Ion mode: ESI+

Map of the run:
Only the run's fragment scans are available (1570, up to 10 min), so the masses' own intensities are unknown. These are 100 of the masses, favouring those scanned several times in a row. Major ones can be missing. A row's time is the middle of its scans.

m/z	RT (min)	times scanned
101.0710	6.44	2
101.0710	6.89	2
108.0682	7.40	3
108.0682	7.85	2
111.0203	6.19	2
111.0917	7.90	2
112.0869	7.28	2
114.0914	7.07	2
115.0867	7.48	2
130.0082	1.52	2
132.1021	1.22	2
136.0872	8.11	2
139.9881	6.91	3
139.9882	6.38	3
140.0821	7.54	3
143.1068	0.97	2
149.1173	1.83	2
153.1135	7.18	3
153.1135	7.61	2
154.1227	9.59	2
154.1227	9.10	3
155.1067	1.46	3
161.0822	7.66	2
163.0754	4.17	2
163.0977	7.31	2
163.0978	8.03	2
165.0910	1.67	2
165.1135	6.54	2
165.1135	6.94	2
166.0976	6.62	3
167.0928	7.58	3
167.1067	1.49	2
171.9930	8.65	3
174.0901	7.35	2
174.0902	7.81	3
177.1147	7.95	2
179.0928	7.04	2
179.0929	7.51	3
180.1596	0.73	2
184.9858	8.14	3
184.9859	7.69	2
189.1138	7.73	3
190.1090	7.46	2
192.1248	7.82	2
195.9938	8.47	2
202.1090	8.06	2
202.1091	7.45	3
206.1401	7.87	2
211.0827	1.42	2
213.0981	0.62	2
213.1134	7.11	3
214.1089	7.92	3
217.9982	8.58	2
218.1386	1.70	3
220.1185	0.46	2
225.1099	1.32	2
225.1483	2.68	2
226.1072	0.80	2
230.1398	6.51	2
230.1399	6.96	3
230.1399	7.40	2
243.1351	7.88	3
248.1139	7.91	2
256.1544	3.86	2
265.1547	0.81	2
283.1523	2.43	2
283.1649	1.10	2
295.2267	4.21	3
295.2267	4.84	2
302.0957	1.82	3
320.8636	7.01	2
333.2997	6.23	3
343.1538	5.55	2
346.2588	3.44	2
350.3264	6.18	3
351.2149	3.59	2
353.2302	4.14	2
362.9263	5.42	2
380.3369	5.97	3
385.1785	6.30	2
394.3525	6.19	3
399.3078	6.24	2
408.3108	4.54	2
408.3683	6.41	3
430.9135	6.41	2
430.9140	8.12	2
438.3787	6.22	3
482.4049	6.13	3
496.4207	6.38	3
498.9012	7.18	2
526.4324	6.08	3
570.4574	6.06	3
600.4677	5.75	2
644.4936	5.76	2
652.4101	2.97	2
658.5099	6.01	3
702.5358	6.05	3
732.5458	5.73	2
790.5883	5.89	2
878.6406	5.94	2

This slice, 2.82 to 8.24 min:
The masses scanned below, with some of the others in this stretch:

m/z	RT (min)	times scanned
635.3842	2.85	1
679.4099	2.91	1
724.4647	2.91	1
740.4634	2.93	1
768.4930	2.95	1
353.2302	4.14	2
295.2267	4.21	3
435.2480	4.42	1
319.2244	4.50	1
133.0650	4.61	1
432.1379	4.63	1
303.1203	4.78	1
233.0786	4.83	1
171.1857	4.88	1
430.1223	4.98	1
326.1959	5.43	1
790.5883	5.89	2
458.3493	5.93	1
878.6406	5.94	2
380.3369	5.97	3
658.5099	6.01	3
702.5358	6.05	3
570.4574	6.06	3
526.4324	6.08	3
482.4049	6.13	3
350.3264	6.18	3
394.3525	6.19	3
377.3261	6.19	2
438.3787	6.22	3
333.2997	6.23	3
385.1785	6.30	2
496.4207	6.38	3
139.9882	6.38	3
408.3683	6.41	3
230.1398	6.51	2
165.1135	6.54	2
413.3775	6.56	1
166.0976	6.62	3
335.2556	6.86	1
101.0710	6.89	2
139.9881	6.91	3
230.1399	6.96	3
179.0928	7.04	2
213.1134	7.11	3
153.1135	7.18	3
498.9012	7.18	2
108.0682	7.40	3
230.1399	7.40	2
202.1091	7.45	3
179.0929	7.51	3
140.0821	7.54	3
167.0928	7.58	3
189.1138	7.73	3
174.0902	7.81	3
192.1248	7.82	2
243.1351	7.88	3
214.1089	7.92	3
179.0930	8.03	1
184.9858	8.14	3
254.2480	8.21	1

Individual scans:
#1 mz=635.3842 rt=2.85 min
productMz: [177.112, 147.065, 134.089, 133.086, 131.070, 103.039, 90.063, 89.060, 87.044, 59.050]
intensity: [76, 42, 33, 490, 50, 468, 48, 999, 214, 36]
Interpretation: Likely HO-PEG14-OH, OCCOCCOCCOCCOCCOCCOCCOCCOCCOCCOCCOCCOCCOCCO (C28H58O15, [M+H]+). (p = 0.81). Class: Organooxygen compounds.
Peak formulas, by exact mass: 87.044 C4H7O2+ | 89.060 C4H9O2+ from *CCOCCO | 103.039 C4H7O3+ | 131.070 C6H11O3+ | 133.086 C6H13O3+ from *CCOCCOCCO | 147.065 C6H11O4+ | 177.112 C8H17O4+ from *CCOCCOCCOCCO
Candidates for C28H58O15 [M+H]+, with the chance of each: HO-PEG14-OH, OCCOCCOCCOCCOCCOCCOCCOCCOCCOCCOCCOCCOCCOCCO: 0.81 | something else: 0.19

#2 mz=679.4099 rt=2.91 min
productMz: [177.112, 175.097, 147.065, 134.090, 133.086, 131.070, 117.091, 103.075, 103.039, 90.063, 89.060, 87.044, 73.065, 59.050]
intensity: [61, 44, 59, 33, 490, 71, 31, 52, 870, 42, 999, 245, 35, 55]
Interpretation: Likely HO-PEG15-OH, OCCOCCOCCOCCOCCOCCOCCOCCOCCOCCOCCOCCOCCOCCOCCO (C30H62O16, [M+H]+). (p = 0.82). Class: Organooxygen compounds.
Peak formulas, by exact mass: 59.050 C3H7O+ | 87.044 C4H7O2+ | 89.060 C4H9O2+ from *CCOCCO | 103.039 C4H7O3+ | 103.075 C5H11O2+ | 131.070 C6H11O3+ | 133.086 C6H13O3+ from *CCOCCOCCO | 147.065 C6H11O4+ | 175.097 C8H15O4+ | 177.112 C8H17O4+ from *CCOCCOCCOCCO
Candidates for C30H62O16 [M+H]+, with the chance of each: HO-PEG15-OH, OCCOCCOCCOCCOCCOCCOCCOCCOCCOCCOCCOCCOCCOCCOCCO: 0.82 | something else: 0.18

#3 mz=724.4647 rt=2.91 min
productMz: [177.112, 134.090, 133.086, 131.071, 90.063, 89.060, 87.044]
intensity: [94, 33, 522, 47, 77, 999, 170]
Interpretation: Low-mass fragments fit 133.086 C6H13O3+, 89.060 C4H9O2+, 87.044 C4H7O2+. Formula candidates: C39H66NO11+, score 0.12.

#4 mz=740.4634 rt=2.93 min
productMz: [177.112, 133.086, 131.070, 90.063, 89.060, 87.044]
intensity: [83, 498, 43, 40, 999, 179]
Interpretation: Likely HO-PEG16-OH, OCCOCCOCCOCCOCCOCCOCCOCCOCCOCCOCCOCCOCCOCCOCCOCCO (C32H66O17, [M+NH4]+). (p = 0.84). Class: Organooxygen compounds.
Peak formulas, by exact mass: 87.044 C4H7O2+ | 89.060 C4H9O2+ from *CCOCCO | 131.070 C6H11O3+ | 133.086 C6H13O3+ from *CCOCCOCCO | 177.112 C8H17O4+ from *CCOCCOCCOCCO
Candidates for C32H66O17 [M+NH4]+, with the chance of each: HO-PEG16-OH, OCCOCCOCCOCCOCCOCCOCCOCCOCCOCCOCCOCCOCCOCCOCCOCCO: 0.84 | something else: 0.16

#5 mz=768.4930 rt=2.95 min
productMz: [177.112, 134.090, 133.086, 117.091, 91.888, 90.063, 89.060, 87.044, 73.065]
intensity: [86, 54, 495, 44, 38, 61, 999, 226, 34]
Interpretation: Likely formula C34H70O17 ([M+NH4]+, ion C34H74NO17+). (p = 0.81).
Peak formulas, by exact mass: 87.044 C4H7O2+ | 89.060 C4H9O2+ | 117.091 C6H13O2+ | 133.086 C6H13O3+ | 177.112 C8H17O4+
Candidates for C34H70O17 [M+NH4]+, with the chance of each: CCOCCOCCOCCOCCOCCOCCOCCOCCOCCOCCOCCOCCOCCOCCOCCOCCO (in silico): 0.14 | something else: 0.86

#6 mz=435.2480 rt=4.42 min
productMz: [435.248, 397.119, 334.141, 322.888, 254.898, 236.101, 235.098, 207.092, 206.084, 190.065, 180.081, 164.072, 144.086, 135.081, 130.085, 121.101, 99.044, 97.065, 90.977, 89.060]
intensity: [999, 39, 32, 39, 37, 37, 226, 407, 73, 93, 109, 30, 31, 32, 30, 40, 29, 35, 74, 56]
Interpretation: Low-mass fragments fit 135.081 C9H11O+, 121.101 C9H13+, 99.044 C5H7O2+, 97.065 C6H9O+, 89.060 C4H9O2+.

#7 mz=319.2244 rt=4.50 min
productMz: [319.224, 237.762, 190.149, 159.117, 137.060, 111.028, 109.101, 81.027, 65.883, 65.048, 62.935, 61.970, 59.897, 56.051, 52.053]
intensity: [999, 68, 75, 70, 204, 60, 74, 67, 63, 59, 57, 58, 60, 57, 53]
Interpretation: Ion formula C18H32NaO3+; adduct and structure open. Another ion of the same compound would help confirm this.

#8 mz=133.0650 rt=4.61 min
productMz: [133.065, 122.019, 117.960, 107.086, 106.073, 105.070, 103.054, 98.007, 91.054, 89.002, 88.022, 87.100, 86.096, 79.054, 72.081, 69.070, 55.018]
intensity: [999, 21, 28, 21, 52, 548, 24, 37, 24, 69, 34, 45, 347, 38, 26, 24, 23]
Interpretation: Neutral losses: CO to 105.070. Low-mass fragments fit 105.070 C8H9+, 86.096 C5H12N+, 79.054 C6H7+.

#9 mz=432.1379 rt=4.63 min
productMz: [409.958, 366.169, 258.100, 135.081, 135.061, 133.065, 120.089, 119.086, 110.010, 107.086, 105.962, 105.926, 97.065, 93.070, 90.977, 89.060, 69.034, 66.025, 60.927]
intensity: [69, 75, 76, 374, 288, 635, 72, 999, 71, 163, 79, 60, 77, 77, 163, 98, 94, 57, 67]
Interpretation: Low-mass fragments fit 135.081 C9H11O+, 119.086 C9H11+, 107.086 C8H11+, 97.065 C6H9O+, 93.070 C7H9+, 89.060 C4H9O2+, 69.034 C4H5O+.

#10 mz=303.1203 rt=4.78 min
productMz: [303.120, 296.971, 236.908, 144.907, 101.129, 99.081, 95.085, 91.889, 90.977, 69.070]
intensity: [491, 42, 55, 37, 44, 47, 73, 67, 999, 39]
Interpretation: Ion formula C15H20NaO5+; adduct and structure open. Another ion of the same compound would help confirm this. Much of the strong signal is not assigned to this ion.

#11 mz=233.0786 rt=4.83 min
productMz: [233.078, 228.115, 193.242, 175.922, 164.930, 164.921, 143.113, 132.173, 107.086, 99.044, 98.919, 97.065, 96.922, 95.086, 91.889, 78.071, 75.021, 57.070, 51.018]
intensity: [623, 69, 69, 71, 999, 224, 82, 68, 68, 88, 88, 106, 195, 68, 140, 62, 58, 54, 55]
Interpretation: Reads as inorganic or metal-containing ion. (p = 0.80)

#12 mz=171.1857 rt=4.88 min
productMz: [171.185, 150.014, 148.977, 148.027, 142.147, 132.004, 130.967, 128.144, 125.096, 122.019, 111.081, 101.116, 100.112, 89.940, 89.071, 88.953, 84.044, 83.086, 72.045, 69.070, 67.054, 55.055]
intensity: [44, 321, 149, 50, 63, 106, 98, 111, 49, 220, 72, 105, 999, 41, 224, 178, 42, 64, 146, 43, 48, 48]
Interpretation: Likely formula C10H22N2 ([M+H]+, ion C10H23N2+). Much of the strong signal is not assigned to this ion.

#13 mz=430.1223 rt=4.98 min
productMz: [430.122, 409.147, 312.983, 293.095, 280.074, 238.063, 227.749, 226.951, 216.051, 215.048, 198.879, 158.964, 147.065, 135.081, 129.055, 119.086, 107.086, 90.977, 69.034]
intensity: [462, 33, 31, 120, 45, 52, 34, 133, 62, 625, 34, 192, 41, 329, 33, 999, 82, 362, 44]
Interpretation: [M+Na]+ of C24H19F2NO3; best candidate, uncertain: O=C(CCC1C(=O)N(c2ccc(F)cc2)C1c1ccc(O)cc1)c1ccc(F)cc1. (p = 0.63).
Peak formulas, by exact mass: 69.034 C4H5O+ | 107.086 C8H11+ | 119.086 C9H11+ | 135.081 C9H11O+ | 215.048 C11H9FNaO2+ | 293.095 C17H15FNaO2+ | 430.122 C24H19F2NNaO3+ precursor
Candidates for C24H19F2NO3 [M+Na]+, with the chance of each: O=C(CCC1C(=O)N(c2ccc(F)cc2)C1c1ccc(O)cc1)c1ccc(F)cc1: 0.63 | something else: 0.37

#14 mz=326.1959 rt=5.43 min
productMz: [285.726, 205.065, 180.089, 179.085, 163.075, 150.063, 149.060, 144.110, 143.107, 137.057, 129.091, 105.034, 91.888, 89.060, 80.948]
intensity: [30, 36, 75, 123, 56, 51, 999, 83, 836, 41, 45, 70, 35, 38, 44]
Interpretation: [M+NH4]+ of C17H24O5; best candidate, uncertain: 2-(2-hexanoyloxyethoxy)ethyl benzoate, CCCCCC(=O)OCCOCCOC(=O)c1ccccc1. (p = 0.66). Class: Benzene and substituted derivatives.
Peak formulas, by exact mass: 105.034 C7H5O+ | 129.091 C7H13O2+ | 143.107 C8H15O2+ | 149.060 C9H9O2+ | 163.075 C10H11O2+ | 179.085 C14H11+
Candidates for C17H24O5 [M+NH4]+, with the chance of each: 2-(2-hexanoyloxyethoxy)ethyl benzoate, CCCCCC(=O)OCCOCCOC(=O)c1ccccc1: 0.66 | 2-[2-(2,2-dimethylbutanoyloxy)ethoxy]ethyl benzoate, CCC(C)(C)C(=O)OCCOCCOC(=O)c1ccccc1: 0.03 | something else: 0.31

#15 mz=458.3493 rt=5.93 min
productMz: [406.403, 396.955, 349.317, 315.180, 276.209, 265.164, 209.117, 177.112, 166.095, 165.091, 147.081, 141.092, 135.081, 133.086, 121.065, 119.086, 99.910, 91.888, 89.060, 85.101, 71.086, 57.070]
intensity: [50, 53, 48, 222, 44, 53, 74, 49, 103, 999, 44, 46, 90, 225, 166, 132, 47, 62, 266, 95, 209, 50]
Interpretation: Likely formula C25H44O6 ([M+NH4]+, ion C25H48NO6+). (p = 0.93).
Peak formulas, by exact mass: 57.070 C4H9+ | 71.086 C5H11+ | 85.101 C6H13+ | 119.086 C9H11+ | 121.065 C8H9O+ | 135.081 C9H11O+ | 141.092 C8H13O2+ | 147.081 C10H11O+ | 165.091 C10H13O2+ | 209.117 C12H17O3+ | 315.180 C16H27O6+
Candidates for C25H44O6 [M+NH4]+, with the chance of each: CCCCCCC(C)(C)c1ccc(OCCOCCOCCOCCOCCO)cc1: 0.27 | CCCCCCCCCc1ccc(OCCOCCOCCOCCOCCO)cc1: 0.25 | something else: 0.48

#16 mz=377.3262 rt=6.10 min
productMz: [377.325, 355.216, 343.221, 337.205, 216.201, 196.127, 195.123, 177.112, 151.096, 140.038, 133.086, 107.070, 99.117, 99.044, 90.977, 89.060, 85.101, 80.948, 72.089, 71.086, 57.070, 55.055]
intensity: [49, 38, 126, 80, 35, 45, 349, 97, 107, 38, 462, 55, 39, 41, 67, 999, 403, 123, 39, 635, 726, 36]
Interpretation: Tentatively 2-[2-[2-(2-tridecoxyethoxy)ethoxy]ethoxy]ethanol, CCCCCCCCCCCCCOCCOCCOCCOCCO or a related isomer (C21H44O5, [M+H]+). (p = 0.56).
Peak formulas, by exact mass: 57.070 C4H9+ | 71.086 C5H11+ | 85.101 C6H13+ | 99.044 C5H7O2+ | 107.070 C4H11O3+ | 151.096 C6H15O4+ | 195.123 C8H19O5+ | 377.325 C21H45O5+ precursor

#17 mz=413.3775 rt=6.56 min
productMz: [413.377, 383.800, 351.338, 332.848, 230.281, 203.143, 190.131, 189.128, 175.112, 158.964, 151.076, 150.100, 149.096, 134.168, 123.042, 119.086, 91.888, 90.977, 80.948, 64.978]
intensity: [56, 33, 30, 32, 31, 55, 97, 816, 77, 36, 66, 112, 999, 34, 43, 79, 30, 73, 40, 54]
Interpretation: Formula candidates: C29H49O+, score 0.74. Under C29H49O+: fragments: 203.143 C14H19O+, 189.128 C13H17O+, 175.112 C12H15O+, 149.096 C10H13O+, 119.086 C9H11+.

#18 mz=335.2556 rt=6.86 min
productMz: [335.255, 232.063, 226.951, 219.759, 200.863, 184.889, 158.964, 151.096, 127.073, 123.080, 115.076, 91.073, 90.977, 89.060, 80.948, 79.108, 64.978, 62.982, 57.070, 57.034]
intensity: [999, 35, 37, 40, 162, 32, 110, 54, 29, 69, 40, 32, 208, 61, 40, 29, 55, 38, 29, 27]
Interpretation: Ion formula C19H36NaO3+; adduct and structure open. Another ion of the same compound would help confirm this.

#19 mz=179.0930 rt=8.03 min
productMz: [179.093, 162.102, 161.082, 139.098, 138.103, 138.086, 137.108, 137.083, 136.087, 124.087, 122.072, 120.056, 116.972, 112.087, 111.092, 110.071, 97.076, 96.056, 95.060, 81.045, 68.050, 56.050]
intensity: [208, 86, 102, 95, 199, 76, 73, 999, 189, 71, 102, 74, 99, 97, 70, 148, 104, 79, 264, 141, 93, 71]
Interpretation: Likely formula C8H10N4O ([M+H]+, ion C8H11N4O+). (p = 0.84).
Peak formulas, by exact mass: 56.050 C3H6N+ | 68.050 C4H6N+ | 81.045 C4H5N2+ (C4H6N2O lost) | 95.060 C5H7N2+ (C3H4N2O lost) | 96.056 C4H6N3+ (C4H5NO lost) | 97.076 C5H9N2+ (C3H2N2O lost) | 110.071 C5H8N3+ (C3H3NO lost) | 111.092 C6H11N2+ (C2N2O lost) | 112.087 C5H10N3+ (C3HNO lost) | 120.056 C6H6N3+ (C2H5NO lost) | 122.072 C6H8N3+ (C2H3NO lost) | 124.087 C6H10N3+ (C2HNO lost) | 136.087 C7H10N3+ (HNCO lost) | 137.083 C6H9N4+ (C2H2O lost) | 161.082 C8H9N4+ (H2O lost) | 179.093 C8H11N4O+ precursor

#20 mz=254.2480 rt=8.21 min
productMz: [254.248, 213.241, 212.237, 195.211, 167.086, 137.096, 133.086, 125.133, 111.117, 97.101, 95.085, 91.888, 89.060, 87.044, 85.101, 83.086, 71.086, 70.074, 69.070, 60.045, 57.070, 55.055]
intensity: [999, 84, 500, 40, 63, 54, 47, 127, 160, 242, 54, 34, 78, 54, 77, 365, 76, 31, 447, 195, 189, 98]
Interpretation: Likely formula C16H31NO ([M+H]+, ion C16H32NO+). (p = 0.80).
Peak formulas, by exact mass: 55.055 C4H7+ | 57.070 C4H9+ | 60.045 C2H6NO+ | 69.070 C5H9+ | 71.086 C5H11+ | 83.086 C6H11+ | 85.101 C6H13+ | 95.085 C7H11+ | 97.101 C7H13+ | 111.117 C8H15+ | 125.133 C9H17+ | 137.096 C9H13O+ | 195.211 C14H27+ (C2H5NO lost) | 212.237 C14H30N+ (C2H2O lost) | 254.248 C16H32NO+ precursor

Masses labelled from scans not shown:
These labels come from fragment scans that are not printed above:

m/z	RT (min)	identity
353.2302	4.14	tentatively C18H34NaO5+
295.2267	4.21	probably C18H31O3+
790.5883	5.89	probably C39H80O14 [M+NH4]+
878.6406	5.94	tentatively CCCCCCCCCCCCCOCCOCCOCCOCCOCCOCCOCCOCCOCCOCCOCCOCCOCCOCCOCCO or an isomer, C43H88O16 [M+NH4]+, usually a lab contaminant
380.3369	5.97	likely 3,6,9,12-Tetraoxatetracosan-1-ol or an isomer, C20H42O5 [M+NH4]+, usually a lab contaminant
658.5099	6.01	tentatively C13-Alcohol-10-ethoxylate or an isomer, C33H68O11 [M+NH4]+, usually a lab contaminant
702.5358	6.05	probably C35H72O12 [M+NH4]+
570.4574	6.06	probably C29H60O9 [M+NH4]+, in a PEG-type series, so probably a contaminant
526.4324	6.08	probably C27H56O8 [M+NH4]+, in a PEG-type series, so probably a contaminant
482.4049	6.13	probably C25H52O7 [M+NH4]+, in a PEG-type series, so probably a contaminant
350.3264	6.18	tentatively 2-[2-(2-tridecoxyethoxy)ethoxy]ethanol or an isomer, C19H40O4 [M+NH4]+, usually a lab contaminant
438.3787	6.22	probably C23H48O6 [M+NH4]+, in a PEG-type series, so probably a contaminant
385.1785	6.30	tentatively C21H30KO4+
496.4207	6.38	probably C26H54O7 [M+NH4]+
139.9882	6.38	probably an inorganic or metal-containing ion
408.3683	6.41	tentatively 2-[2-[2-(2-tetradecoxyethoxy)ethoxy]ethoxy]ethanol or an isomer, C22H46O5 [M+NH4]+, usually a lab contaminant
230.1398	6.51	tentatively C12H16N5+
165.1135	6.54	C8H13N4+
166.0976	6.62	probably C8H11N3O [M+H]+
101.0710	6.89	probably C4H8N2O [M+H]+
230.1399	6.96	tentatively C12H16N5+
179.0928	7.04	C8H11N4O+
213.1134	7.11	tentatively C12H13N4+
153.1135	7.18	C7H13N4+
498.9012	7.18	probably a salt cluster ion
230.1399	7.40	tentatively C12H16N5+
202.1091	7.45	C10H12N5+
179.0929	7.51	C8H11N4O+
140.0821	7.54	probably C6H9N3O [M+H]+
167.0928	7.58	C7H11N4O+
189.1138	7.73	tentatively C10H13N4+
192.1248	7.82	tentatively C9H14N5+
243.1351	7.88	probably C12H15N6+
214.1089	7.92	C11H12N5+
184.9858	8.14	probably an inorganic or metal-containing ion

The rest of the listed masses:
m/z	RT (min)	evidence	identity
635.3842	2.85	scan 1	likely HO-PEG14-OH, C28H58O15 [M+H]+, usually a lab contaminant
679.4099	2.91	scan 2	likely HO-PEG15-OH, C30H62O16 [M+H]+, usually a lab contaminant
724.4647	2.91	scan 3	not assigned
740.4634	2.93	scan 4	likely HO-PEG16-OH, C32H66O17 [M+NH4]+, usually a lab contaminant
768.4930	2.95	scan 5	probably C34H70O17 [M+NH4]+
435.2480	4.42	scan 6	not assigned
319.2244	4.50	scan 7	probably C18H32NaO3+
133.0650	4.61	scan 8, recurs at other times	not assigned (perhaps background, or a peak's tail)
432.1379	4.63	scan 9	not assigned
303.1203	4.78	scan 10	probably C15H20NaO5+ (the spectrum may be mixed)
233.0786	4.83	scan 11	probably an inorganic or metal-containing ion
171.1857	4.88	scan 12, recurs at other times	probably C10H22N2 [M+H]+ (the spectrum may be mixed) (perhaps background, or a peak's tail)
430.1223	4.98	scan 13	tentatively O=C(CCC1C(=O)N(c2ccc(F)cc2)C1c1ccc(O)cc1)c1ccc(F)cc1, C24H19F2NO3 [M+Na]+
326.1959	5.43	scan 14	tentatively 2-(2-hexanoyloxyethoxy)ethyl benzoate, C17H24O5 [M+NH4]+, usually a lab contaminant
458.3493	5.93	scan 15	probably C25H44O6 [M+NH4]+
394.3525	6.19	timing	probably [M+NH4]+ of the molecule that gives 377.3261 (C21H44O5), usually a lab contaminant
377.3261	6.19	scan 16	tentatively 2-[2-[2-(2-tridecoxyethoxy)ethoxy]ethoxy]ethanol or an isomer, C21H44O5 [M+H]+, usually a lab contaminant
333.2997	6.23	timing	probably [M+H]+ of the molecule that gives 350.3264 (tentatively 2-[2-(2-tridecoxyethoxy)ethoxy]ethanol or an isomer), usually a lab contaminant
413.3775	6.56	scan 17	not assigned
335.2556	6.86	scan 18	probably C19H36NaO3+
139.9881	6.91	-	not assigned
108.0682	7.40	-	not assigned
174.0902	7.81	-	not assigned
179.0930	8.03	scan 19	probably C8H10N4O [M+H]+
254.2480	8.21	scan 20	probably C16H31NO [M+H]+

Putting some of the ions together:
- At 6.18 min, 2 masses probably come from one molecule, tentatively 2-[2-(2-tridecoxyethoxy)ethoxy]ethanol or an isomer (C19H40O4), usually a lab contaminant: 350.3264 [M+NH4]+ and 333.2997 [M+H]+.
- At 6.19 min, 2 masses probably come from one molecule, tentatively 2-[2-[2-(2-tridecoxyethoxy)ethoxy]ethoxy]ethanol or an isomer (C21H44O5), usually a lab contaminant: 377.3261 [M+H]+ and 394.3525 [M+NH4]+.